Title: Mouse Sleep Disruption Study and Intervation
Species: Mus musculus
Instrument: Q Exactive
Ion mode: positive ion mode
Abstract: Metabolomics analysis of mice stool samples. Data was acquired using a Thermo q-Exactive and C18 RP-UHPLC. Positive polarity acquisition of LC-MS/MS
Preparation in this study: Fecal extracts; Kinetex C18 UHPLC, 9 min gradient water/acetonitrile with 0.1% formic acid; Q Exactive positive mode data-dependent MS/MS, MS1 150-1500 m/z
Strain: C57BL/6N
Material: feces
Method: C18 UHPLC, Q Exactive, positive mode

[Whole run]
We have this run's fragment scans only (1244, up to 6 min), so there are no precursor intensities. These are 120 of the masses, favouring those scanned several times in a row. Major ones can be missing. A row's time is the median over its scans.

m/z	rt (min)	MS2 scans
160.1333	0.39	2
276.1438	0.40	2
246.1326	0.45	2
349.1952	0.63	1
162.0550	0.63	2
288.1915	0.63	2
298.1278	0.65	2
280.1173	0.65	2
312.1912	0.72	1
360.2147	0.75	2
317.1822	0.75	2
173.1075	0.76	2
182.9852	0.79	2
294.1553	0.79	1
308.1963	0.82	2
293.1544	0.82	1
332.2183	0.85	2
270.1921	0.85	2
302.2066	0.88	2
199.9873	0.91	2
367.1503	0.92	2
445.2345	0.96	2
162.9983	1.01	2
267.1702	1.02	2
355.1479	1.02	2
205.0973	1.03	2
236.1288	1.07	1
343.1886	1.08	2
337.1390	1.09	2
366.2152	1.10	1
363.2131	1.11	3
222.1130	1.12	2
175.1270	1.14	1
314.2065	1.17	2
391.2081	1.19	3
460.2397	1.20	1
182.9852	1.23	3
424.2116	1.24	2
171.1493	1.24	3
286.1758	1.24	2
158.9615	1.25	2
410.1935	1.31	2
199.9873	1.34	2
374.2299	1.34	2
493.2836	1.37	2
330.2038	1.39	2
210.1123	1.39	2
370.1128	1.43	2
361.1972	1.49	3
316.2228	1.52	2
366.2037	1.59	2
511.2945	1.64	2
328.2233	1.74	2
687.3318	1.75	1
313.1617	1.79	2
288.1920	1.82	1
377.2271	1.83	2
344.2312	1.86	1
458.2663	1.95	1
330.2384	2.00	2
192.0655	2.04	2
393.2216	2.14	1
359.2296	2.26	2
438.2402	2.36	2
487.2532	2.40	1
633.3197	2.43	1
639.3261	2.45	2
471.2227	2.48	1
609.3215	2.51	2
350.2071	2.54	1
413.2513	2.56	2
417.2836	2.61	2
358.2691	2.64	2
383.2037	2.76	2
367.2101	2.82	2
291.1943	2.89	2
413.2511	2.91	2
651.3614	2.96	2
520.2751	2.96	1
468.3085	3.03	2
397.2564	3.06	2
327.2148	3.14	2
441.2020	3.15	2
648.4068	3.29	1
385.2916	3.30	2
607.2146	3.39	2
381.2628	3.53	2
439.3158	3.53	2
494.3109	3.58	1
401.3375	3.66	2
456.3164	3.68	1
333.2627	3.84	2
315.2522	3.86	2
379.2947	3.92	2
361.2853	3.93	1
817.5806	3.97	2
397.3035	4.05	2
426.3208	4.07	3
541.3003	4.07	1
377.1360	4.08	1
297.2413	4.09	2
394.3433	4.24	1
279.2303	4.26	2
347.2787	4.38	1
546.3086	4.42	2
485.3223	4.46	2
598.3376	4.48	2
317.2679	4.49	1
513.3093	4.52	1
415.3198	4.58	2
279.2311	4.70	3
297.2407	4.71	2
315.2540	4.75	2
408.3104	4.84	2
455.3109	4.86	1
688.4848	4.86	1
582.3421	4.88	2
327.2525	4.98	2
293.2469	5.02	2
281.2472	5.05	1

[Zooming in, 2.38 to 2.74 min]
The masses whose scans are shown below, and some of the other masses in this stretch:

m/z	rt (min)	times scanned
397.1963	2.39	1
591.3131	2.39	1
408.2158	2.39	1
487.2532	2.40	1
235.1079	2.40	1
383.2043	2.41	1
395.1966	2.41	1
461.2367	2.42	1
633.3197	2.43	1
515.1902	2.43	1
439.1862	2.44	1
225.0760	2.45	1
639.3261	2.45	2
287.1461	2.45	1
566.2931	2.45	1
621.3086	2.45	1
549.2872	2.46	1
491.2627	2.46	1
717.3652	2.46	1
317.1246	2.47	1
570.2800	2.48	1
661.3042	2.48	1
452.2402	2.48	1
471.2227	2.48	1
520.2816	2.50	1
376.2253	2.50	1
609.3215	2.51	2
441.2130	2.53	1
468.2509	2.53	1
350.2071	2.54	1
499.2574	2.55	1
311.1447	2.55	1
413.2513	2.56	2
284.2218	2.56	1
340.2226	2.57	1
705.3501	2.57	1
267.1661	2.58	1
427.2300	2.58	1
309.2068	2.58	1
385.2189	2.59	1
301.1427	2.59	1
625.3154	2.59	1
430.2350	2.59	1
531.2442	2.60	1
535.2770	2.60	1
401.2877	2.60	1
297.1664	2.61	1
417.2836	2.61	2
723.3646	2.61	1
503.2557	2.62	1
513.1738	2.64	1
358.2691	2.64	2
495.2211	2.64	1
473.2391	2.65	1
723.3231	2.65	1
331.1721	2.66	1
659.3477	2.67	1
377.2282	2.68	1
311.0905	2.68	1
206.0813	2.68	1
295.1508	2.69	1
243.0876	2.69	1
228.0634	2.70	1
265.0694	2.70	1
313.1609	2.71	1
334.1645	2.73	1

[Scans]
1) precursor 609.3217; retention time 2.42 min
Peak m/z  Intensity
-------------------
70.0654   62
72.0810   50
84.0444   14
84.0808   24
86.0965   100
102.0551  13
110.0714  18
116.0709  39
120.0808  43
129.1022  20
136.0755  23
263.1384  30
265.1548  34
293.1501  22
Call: Ion C26H46N6NaO9+, likely [M+Na]+ of C26H46N6O9; structure open. This ion alone may not settle the call.
Peak assignments: m/z 136.0755 C8H10NO+; m/z 129.1022 C6H13N2O+; m/z 120.0808 C8H10N+; m/z 116.0709 C5H10NO2+; m/z 110.0714 C5H8N3+; m/z 102.0551 C4H8NO2+; m/z 86.0965 C5H12N+; m/z 84.0808 C5H10N+; m/z 84.0444 C4H6NO+; m/z 72.0810 C4H10N+; m/z 70.0654 C4H8N+

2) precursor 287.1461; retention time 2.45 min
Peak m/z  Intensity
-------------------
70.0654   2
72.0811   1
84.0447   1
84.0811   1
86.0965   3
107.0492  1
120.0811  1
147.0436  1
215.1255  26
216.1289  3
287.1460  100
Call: Ion C12H24NaO6+, likely [M+Na]+ of C12H24O6; structure open. Class: Carboxylic acids and derivatives.
Chance of each structure for C12H24O6 [M+Na]+: 3-[2-[2-(2-propoxyethoxy)ethoxy]ethoxy]propanoic acid, CCCOCCOCCOCCOCCC(=O)O 0.41; CC(O)COC(C)COC(C)COC(C)C(=O)O (in silico) 0.04; not listed 0.55
Peak assignments: m/z 287.1460 precursor; m/z 215.1255 C9H20NaO4+ (C3H4O2 lost)

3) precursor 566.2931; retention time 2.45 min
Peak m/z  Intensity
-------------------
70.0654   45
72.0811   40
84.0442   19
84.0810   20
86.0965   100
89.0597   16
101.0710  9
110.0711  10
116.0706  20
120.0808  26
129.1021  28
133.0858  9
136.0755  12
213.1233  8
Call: By mass alone: 120.0808 C8H10N+, 116.0706 C5H10NO2+, 101.0710 C4H9N2O+, 89.0597 C4H9O2+, 86.0965 C5H12N+, 84.0810 C5H10N+, 84.0442 C4H6NO+, 72.0811 C4H10N+, 70.0654 C4H8N+. Commonly read as 120.0808 (phenylalanine immonium), 89.0597 (polyethylene glycol unit), 86.0965 (leucine or isoleucine immonium), though other structures fit.

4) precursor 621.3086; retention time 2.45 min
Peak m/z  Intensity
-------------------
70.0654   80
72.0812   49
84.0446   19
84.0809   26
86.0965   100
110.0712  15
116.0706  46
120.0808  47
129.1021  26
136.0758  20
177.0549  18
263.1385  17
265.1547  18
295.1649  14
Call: Ion formula probably C30H45N4O10+. This ion alone may not settle the call.
Peak assignments: m/z 295.1649 C15H23N2O4+; m/z 265.1547 C14H21N2O3+; m/z 263.1385 C14H19N2O3+; m/z 177.0549 C10H9O3+; m/z 136.0758 C8H10NO+; m/z 129.1021 C6H13N2O+; m/z 120.0808 C8H10N+; m/z 116.0706 C5H10NO2+; m/z 110.0712 C5H8N3+; m/z 86.0965 C5H12N+; m/z 84.0809 C5H10N+; m/z 84.0446 C4H6NO+; m/z 72.0812 C4H10N+; m/z 70.0654 C4H8N+

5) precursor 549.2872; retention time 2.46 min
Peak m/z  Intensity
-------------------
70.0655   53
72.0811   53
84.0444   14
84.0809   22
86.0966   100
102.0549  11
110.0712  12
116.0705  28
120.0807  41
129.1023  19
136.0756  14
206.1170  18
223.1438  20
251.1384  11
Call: Ion C27H41N4O8+, likely [M+H]+ of C27H40N4O8; structure open.
Peak assignments: m/z 251.1384 C13H19N2O3+; m/z 223.1438 C12H19N2O2+; m/z 206.1170 C12H16NO2+; m/z 136.0756 C8H10NO+; m/z 129.1023 C6H13N2O+; m/z 120.0807 C8H10N+; m/z 116.0705 C5H10NO2+; m/z 110.0712 C5H8N3+; m/z 102.0549 C4H8NO2+; m/z 86.0966 C5H12N+; m/z 84.0809 C5H10N+; m/z 84.0444 C4H6NO+; m/z 72.0811 C4H10N+; m/z 70.0655 C4H8N+

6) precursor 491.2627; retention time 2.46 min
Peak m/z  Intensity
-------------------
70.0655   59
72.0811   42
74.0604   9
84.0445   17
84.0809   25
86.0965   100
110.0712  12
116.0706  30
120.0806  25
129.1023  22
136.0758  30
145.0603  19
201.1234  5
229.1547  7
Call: By mass alone: 145.0603 C5H9N2O3+, 120.0806 C8H10N+, 116.0706 C5H10NO2+, 86.0965 C5H12N+, 84.0809 C5H10N+, 84.0445 C4H6NO+, 74.0604 C3H8NO+, 72.0811 C4H10N+, 70.0655 C4H8N+. Commonly read as 120.0806 (phenylalanine immonium), 86.0965 (leucine or isoleucine immonium), 84.0809 (lysine or pipecolate immonium), though other structures fit.

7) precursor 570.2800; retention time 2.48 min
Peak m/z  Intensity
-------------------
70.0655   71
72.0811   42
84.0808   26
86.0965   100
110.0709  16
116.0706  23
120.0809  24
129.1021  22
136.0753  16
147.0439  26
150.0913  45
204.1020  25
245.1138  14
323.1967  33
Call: By mass alone: 120.0809 C8H10N+, 116.0706 C5H10NO2+, 86.0965 C5H12N+, 84.0808 C5H10N+, 72.0811 C4H10N+, 70.0655 C4H8N+. Commonly read as 120.0809 (phenylalanine immonium), 86.0965 (leucine or isoleucine immonium), 84.0808 (lysine or pipecolate immonium), though other structures fit.

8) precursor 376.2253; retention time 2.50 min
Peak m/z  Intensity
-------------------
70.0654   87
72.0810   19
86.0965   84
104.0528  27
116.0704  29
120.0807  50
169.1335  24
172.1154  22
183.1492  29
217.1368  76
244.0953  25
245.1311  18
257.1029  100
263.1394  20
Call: Ion C20H30N3O4+, likely [M+H]+ of C20H29N3O4; structure open.
Peak assignments: m/z 263.1394 C14H19N2O3+ (C6H11NO lost); m/z 257.1029 C15H15NO3+•; m/z 245.1311 C19H17+; m/z 244.0953 C14H14NO3+ (C6H16N2O lost); m/z 183.1492 C10H19N2O+ (C10H11NO3 lost); m/z 169.1335 C9H17N2O+; m/z 120.0807 C8H10N+; m/z 116.0704 C5H10NO2+; m/z 86.0965 C5H12N+; m/z 72.0810 C4H10N+; m/z 70.0654 C4H8N+

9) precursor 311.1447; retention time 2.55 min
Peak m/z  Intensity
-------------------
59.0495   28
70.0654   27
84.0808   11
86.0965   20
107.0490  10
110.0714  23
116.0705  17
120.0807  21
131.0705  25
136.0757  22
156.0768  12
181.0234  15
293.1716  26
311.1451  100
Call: By mass alone: 120.0807 C8H10N+, 116.0705 C5H10NO2+, 86.0965 C5H12N+, 84.0808 C5H10N+, 70.0654 C4H8N+, 59.0495 C3H7O+. Commonly read as 120.0807 (phenylalanine immonium), 86.0965 (leucine or isoleucine immonium), 84.0808 (lysine or pipecolate immonium), though other structures fit.

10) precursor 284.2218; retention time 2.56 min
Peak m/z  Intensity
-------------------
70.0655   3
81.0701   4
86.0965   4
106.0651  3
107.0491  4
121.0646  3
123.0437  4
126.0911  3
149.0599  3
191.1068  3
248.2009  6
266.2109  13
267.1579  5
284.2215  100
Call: Ion C16H30NO3+, likely [M+H]+ of C16H29NO3; structure open.
Peak assignments: m/z 284.2215 precursor; m/z 266.2109 C16H28NO2+ (H2O lost); m/z 248.2009 C16H26NO+ (2 H2O lost); m/z 149.0599 C9H9O2+; m/z 126.0911 C7H12NO+ (C9H18O2 lost); m/z 123.0437 C7H7O2+; m/z 121.0646 C8H9O+; m/z 107.0491 C7H7O+; m/z 106.0651 C7H8N+; m/z 86.0965 C5H12N+ (C11H18O3 lost); m/z 81.0701 C6H9+; m/z 70.0655 C4H8N+

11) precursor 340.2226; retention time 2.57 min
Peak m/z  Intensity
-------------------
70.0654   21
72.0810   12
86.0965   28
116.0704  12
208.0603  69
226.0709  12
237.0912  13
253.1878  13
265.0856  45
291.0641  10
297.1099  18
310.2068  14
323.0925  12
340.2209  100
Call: By mass alone: 116.0704 C5H10NO2+, 86.0965 C5H12N+, 72.0810 C4H10N+, 70.0654 C4H8N+. Commonly read as 86.0965 (leucine or isoleucine immonium), 70.0654 (proline immonium), though other structures fit.

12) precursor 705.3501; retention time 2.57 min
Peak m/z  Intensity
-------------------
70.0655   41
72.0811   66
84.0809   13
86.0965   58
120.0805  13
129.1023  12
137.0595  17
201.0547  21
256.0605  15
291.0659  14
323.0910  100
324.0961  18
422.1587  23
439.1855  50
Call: By mass alone: 120.0805 C8H10N+, 86.0965 C5H12N+, 84.0809 C5H10N+, 72.0811 C4H10N+, 70.0655 C4H8N+. Commonly read as 86.0965 (leucine or isoleucine immonium), 70.0655 (proline immonium), though other structures fit.

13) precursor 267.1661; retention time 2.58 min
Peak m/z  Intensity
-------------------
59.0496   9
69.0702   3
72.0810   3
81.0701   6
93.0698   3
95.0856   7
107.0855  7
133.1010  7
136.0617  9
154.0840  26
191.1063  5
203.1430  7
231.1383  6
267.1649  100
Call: By mass alone: 95.0856 C7H11+, 81.0701 C6H9+, 72.0810 C4H10N+, 59.0496 C3H7O+.

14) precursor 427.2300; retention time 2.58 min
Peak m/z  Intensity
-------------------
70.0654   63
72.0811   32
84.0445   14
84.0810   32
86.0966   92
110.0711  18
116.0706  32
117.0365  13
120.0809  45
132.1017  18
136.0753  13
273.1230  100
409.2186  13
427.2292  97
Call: Mass differences fit H2O to 409.2186. By mass alone: 120.0809 C8H10N+, 116.0706 C5H10NO2+, 86.0966 C5H12N+, 84.0810 C5H10N+, 84.0445 C4H6NO+, 72.0811 C4H10N+, 70.0654 C4H8N+. Commonly read as 120.0809 (phenylalanine immonium), 86.0966 (leucine or isoleucine immonium), 84.0810 (lysine or pipecolate immonium), though other structures fit.

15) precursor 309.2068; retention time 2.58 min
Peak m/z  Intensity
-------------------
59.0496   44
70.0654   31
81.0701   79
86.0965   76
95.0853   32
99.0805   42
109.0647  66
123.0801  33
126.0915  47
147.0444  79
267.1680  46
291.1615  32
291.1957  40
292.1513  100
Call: Mass differences fit H2O to 291.1957. By mass alone: 95.0853 C7H11+, 86.0965 C5H12N+, 81.0701 C6H9+, 70.0654 C4H8N+, 59.0496 C3H7O+. Commonly read as 86.0965 (leucine or isoleucine immonium), 70.0654 (proline immonium), though other structures fit.

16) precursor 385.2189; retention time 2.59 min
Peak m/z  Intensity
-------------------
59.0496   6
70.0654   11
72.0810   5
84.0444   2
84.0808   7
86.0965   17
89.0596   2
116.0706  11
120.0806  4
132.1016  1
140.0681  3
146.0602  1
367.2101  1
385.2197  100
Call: By mass alone: 120.0806 C8H10N+, 116.0706 C5H10NO2+, 89.0596 C4H9O2+, 86.0965 C5H12N+, 84.0808 C5H10N+, 84.0444 C4H6NO+, 72.0810 C4H10N+, 70.0654 C4H8N+, 59.0496 C3H7O+. Commonly read as 120.0806 (phenylalanine immonium), 86.0965 (leucine or isoleucine immonium), 84.0808 (lysine or pipecolate immonium), though other structures fit.

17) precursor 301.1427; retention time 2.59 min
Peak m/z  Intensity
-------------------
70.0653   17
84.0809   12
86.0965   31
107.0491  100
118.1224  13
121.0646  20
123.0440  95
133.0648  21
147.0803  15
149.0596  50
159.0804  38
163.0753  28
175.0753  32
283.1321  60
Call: Mass differences fit H2O to 283.1321. By mass alone: 118.1224 C6H16NO+, 86.0965 C5H12N+, 84.0809 C5H10N+, 70.0653 C4H8N+. Commonly read as 86.0965 (leucine or isoleucine immonium), 70.0653 (proline immonium), though other structures fit.

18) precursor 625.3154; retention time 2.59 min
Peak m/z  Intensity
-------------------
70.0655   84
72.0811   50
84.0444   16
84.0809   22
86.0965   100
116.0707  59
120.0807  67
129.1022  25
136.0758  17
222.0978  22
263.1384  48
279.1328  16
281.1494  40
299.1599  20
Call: Ion formula probably C28H45N6O10+. This spectrum alone may not be enough to confirm it.
Peak assignments: m/z 279.1328 C14H19N2O4+; m/z 263.1384 C14H19N2O3+; m/z 136.0758 C8H10NO+; m/z 129.1022 C6H13N2O+; m/z 120.0807 C8H10N+; m/z 116.0707 C5H10NO2+; m/z 86.0965 C5H12N+; m/z 84.0809 C5H10N+; m/z 84.0444 C4H6NO+; m/z 72.0811 C4H10N+; m/z 70.0655 C4H8N+

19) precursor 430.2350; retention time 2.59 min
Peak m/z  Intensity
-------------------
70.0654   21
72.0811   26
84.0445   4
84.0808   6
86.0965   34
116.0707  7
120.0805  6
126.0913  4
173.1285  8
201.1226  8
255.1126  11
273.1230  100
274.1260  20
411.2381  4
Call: Ion formula probably C23H32N3O5+. A better scan would help confirm this.
Peak assignments: m/z 273.1230 C15H17N2O3+ (C8H15NO2 lost); m/z 255.1126 C15H15N2O2+ (C8H17NO3 lost); m/z 201.1226 C9H17N2O3+; m/z 173.1285 C8H17N2O2+; m/z 126.0913 C7H12NO+; m/z 120.0805 C8H10N+; m/z 116.0707 C5H10NO2+; m/z 86.0965 C5H12N+; m/z 84.0808 C5H10N+; m/z 84.0445 C4H6NO+; m/z 72.0811 C4H10N+; m/z 70.0654 C4H8N+

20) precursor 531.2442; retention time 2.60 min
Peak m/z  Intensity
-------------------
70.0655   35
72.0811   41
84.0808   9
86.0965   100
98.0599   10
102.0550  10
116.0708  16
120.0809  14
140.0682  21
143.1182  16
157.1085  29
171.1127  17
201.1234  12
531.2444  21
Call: Ion formula probably C24H36N4NaO8+. This ion alone may not settle the call.
Peak assignments: m/z 531.2444 precursor; m/z 171.1127 C8H15N2O2+; m/z 157.1085 C6H13N4O+; m/z 143.1182 C7H15N2O+; m/z 140.0682 C5H11NNaO2+; m/z 120.0809 C8H10N+; m/z 116.0708 C5H10NO2+; m/z 102.0550 C4H8NO2+; m/z 98.0599 C5H8NO+; m/z 86.0965 C5H12N+; m/z 84.0808 C5H10N+; m/z 72.0811 C4H10N+; m/z 70.0655 C4H8N+

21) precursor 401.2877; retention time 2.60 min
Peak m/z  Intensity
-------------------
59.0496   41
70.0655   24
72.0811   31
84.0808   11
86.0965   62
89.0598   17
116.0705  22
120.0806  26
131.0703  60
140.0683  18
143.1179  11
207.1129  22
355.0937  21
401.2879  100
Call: By mass alone: 120.0806 C8H10N+, 116.0705 C5H10NO2+, 89.0598 C4H9O2+, 86.0965 C5H12N+, 84.0808 C5H10N+, 72.0811 C4H10N+, 70.0655 C4H8N+, 59.0496 C3H7O+. Commonly read as 120.0806 (phenylalanine immonium), 89.0598 (polyethylene glycol unit), 86.0965 (leucine or isoleucine immonium), though other structures fit.

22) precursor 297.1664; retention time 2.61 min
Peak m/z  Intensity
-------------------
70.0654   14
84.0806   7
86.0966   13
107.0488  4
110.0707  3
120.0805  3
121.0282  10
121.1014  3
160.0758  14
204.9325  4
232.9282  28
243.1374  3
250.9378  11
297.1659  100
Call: By mass alone: 121.1014 C9H13+, 120.0805 C8H10N+, 86.0966 C5H12N+, 84.0806 C5H10N+, 70.0654 C4H8N+. Commonly read as 86.0966 (leucine or isoleucine immonium), 84.0806 (lysine or pipecolate immonium), 70.0654 (proline immonium), though other structures fit.

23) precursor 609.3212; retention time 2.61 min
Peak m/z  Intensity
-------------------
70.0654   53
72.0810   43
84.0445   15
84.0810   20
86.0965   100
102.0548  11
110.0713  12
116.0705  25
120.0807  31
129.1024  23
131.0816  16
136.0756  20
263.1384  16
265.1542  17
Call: By mass alone: 120.0807 C8H10N+, 116.0705 C5H10NO2+, 102.0548 C4H8NO2+, 86.0965 C5H12N+, 84.0810 C5H10N+, 84.0445 C4H6NO+, 72.0810 C4H10N+, 70.0654 C4H8N+. Commonly read as 120.0807 (phenylalanine immonium), 86.0965 (leucine or isoleucine immonium), 84.0810 (lysine or pipecolate immonium), though other structures fit.

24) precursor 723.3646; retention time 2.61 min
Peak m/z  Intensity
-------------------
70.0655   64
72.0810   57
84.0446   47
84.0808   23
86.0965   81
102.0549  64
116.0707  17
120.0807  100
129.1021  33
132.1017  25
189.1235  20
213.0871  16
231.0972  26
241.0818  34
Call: By mass alone: 120.0807 C8H10N+, 116.0707 C5H10NO2+, 102.0549 C4H8NO2+, 86.0965 C5H12N+, 84.0808 C5H10N+, 84.0446 C4H6NO+, 72.0810 C4H10N+, 70.0655 C4H8N+. Commonly read as 120.0807 (phenylalanine immonium), 86.0965 (leucine or isoleucine immonium), 84.0808 (lysine or pipecolate immonium), though other structures fit.

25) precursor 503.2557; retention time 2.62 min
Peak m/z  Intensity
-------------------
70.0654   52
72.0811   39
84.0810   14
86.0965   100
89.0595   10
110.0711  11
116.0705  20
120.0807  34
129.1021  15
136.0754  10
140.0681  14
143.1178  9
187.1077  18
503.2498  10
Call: By mass alone: 120.0807 C8H10N+, 116.0705 C5H10NO2+, 89.0595 C4H9O2+, 86.0965 C5H12N+, 84.0810 C5H10N+, 72.0811 C4H10N+, 70.0654 C4H8N+. Commonly read as 120.0807 (phenylalanine immonium), 86.0965 (leucine or isoleucine immonium), 70.0654 (proline immonium), though other structures fit. Ranked ion formulas (unconfirmed): C18H39N4O12+ 0.08.

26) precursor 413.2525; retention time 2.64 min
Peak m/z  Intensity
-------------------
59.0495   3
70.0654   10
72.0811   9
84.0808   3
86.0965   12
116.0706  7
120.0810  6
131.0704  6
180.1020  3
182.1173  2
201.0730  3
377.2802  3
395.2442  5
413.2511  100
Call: Mass differences fit H2O to 395.2442. By mass alone: 120.0810 C8H10N+, 116.0706 C5H10NO2+, 86.0965 C5H12N+, 84.0808 C5H10N+, 72.0811 C4H10N+, 70.0654 C4H8N+, 59.0495 C3H7O+. Commonly read as 120.0810 (phenylalanine immonium), 86.0965 (leucine or isoleucine immonium), 84.0808 (lysine or pipecolate immonium), though other structures fit.

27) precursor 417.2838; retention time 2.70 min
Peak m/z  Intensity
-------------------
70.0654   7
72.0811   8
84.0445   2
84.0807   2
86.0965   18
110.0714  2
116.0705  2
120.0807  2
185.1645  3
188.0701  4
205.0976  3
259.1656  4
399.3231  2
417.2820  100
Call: By mass alone: 120.0807 C8H10N+, 116.0705 C5H10NO2+, 86.0965 C5H12N+, 84.0807 C5H10N+, 84.0445 C4H6NO+, 72.0811 C4H10N+, 70.0654 C4H8N+. Commonly read as 86.0965 (leucine or isoleucine immonium), 70.0654 (proline immonium), though other structures fit.

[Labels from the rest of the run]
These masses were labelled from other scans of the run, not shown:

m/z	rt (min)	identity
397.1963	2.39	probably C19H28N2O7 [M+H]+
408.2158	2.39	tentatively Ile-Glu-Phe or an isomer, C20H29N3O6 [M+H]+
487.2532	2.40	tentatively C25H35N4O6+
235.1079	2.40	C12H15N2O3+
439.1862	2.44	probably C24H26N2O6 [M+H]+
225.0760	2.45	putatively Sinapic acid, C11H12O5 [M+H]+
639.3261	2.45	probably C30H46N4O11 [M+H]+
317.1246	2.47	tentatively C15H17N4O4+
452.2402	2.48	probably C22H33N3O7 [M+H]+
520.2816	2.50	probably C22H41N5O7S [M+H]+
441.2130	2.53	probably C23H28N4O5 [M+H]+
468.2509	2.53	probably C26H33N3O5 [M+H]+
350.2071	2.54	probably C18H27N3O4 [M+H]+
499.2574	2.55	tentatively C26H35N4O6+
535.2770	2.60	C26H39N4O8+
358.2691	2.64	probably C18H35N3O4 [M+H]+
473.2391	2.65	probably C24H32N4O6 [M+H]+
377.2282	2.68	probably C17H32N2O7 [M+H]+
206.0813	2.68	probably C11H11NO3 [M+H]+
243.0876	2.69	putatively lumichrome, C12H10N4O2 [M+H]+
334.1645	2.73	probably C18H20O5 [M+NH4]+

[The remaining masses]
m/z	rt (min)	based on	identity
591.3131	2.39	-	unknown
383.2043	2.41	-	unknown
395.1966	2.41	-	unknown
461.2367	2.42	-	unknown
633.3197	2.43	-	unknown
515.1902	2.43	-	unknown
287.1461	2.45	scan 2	probably C12H24O6 [M+Na]+
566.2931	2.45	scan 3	unknown
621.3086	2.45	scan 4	tentatively C30H45N4O10+
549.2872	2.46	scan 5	probably C27H40N4O8 [M+H]+
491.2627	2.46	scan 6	unknown
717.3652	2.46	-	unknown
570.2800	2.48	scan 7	unknown
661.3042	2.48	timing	probably [M+Na]+ of the molecule that gives 639.3261 (C30H46N4O11)
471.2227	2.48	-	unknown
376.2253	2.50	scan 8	probably C20H29N3O4 [M+H]+
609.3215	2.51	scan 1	probably C26H46N6O9 [M+Na]+
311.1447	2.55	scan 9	unknown
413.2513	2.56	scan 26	unknown
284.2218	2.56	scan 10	probably C16H29NO3 [M+H]+
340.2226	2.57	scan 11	unknown
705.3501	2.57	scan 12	unknown
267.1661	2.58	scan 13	unknown
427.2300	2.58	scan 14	unknown
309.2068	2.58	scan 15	unknown
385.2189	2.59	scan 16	unknown
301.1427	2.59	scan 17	unknown
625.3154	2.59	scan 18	tentatively C28H45N6O10+
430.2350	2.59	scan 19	tentatively C23H32N3O5+
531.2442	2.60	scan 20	tentatively C24H36N4NaO8+
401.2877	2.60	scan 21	unknown
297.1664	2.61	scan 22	unknown
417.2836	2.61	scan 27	unknown
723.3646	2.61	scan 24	unknown
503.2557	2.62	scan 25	unknown
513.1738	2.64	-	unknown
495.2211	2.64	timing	probably [M+Na]+ of the molecule that gives 473.2391 (C24H32N4O6)
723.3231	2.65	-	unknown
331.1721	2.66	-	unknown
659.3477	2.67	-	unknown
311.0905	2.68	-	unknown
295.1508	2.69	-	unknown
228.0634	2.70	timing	probably [M+Na]+ of the molecule that gives 206.0813 (C11H11NO3)
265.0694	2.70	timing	probably [M+Na]+ of the molecule that gives 243.0876 (putatively lumichrome)
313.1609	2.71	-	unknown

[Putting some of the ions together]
- At 2.45 min, 2 masses probably come from one molecule, C30H46N4O11: 639.3261 [M+H]+ and 661.3042 [M+Na]+.
- At 2.65 min, 2 masses probably come from one molecule, C24H32N4O6: 473.2391 [M+H]+ and 495.2211 [M+Na]+.
- At 2.68 min, 2 masses probably come from one molecule, C11H11NO3: 206.0813 [M+H]+ and 228.0634 [M+Na]+.
- At 2.69 min, 2 masses probably come from one molecule, putatively lumichrome (C12H10N4O2): 243.0876 [M+H]+ and 265.0694 [M+Na]+.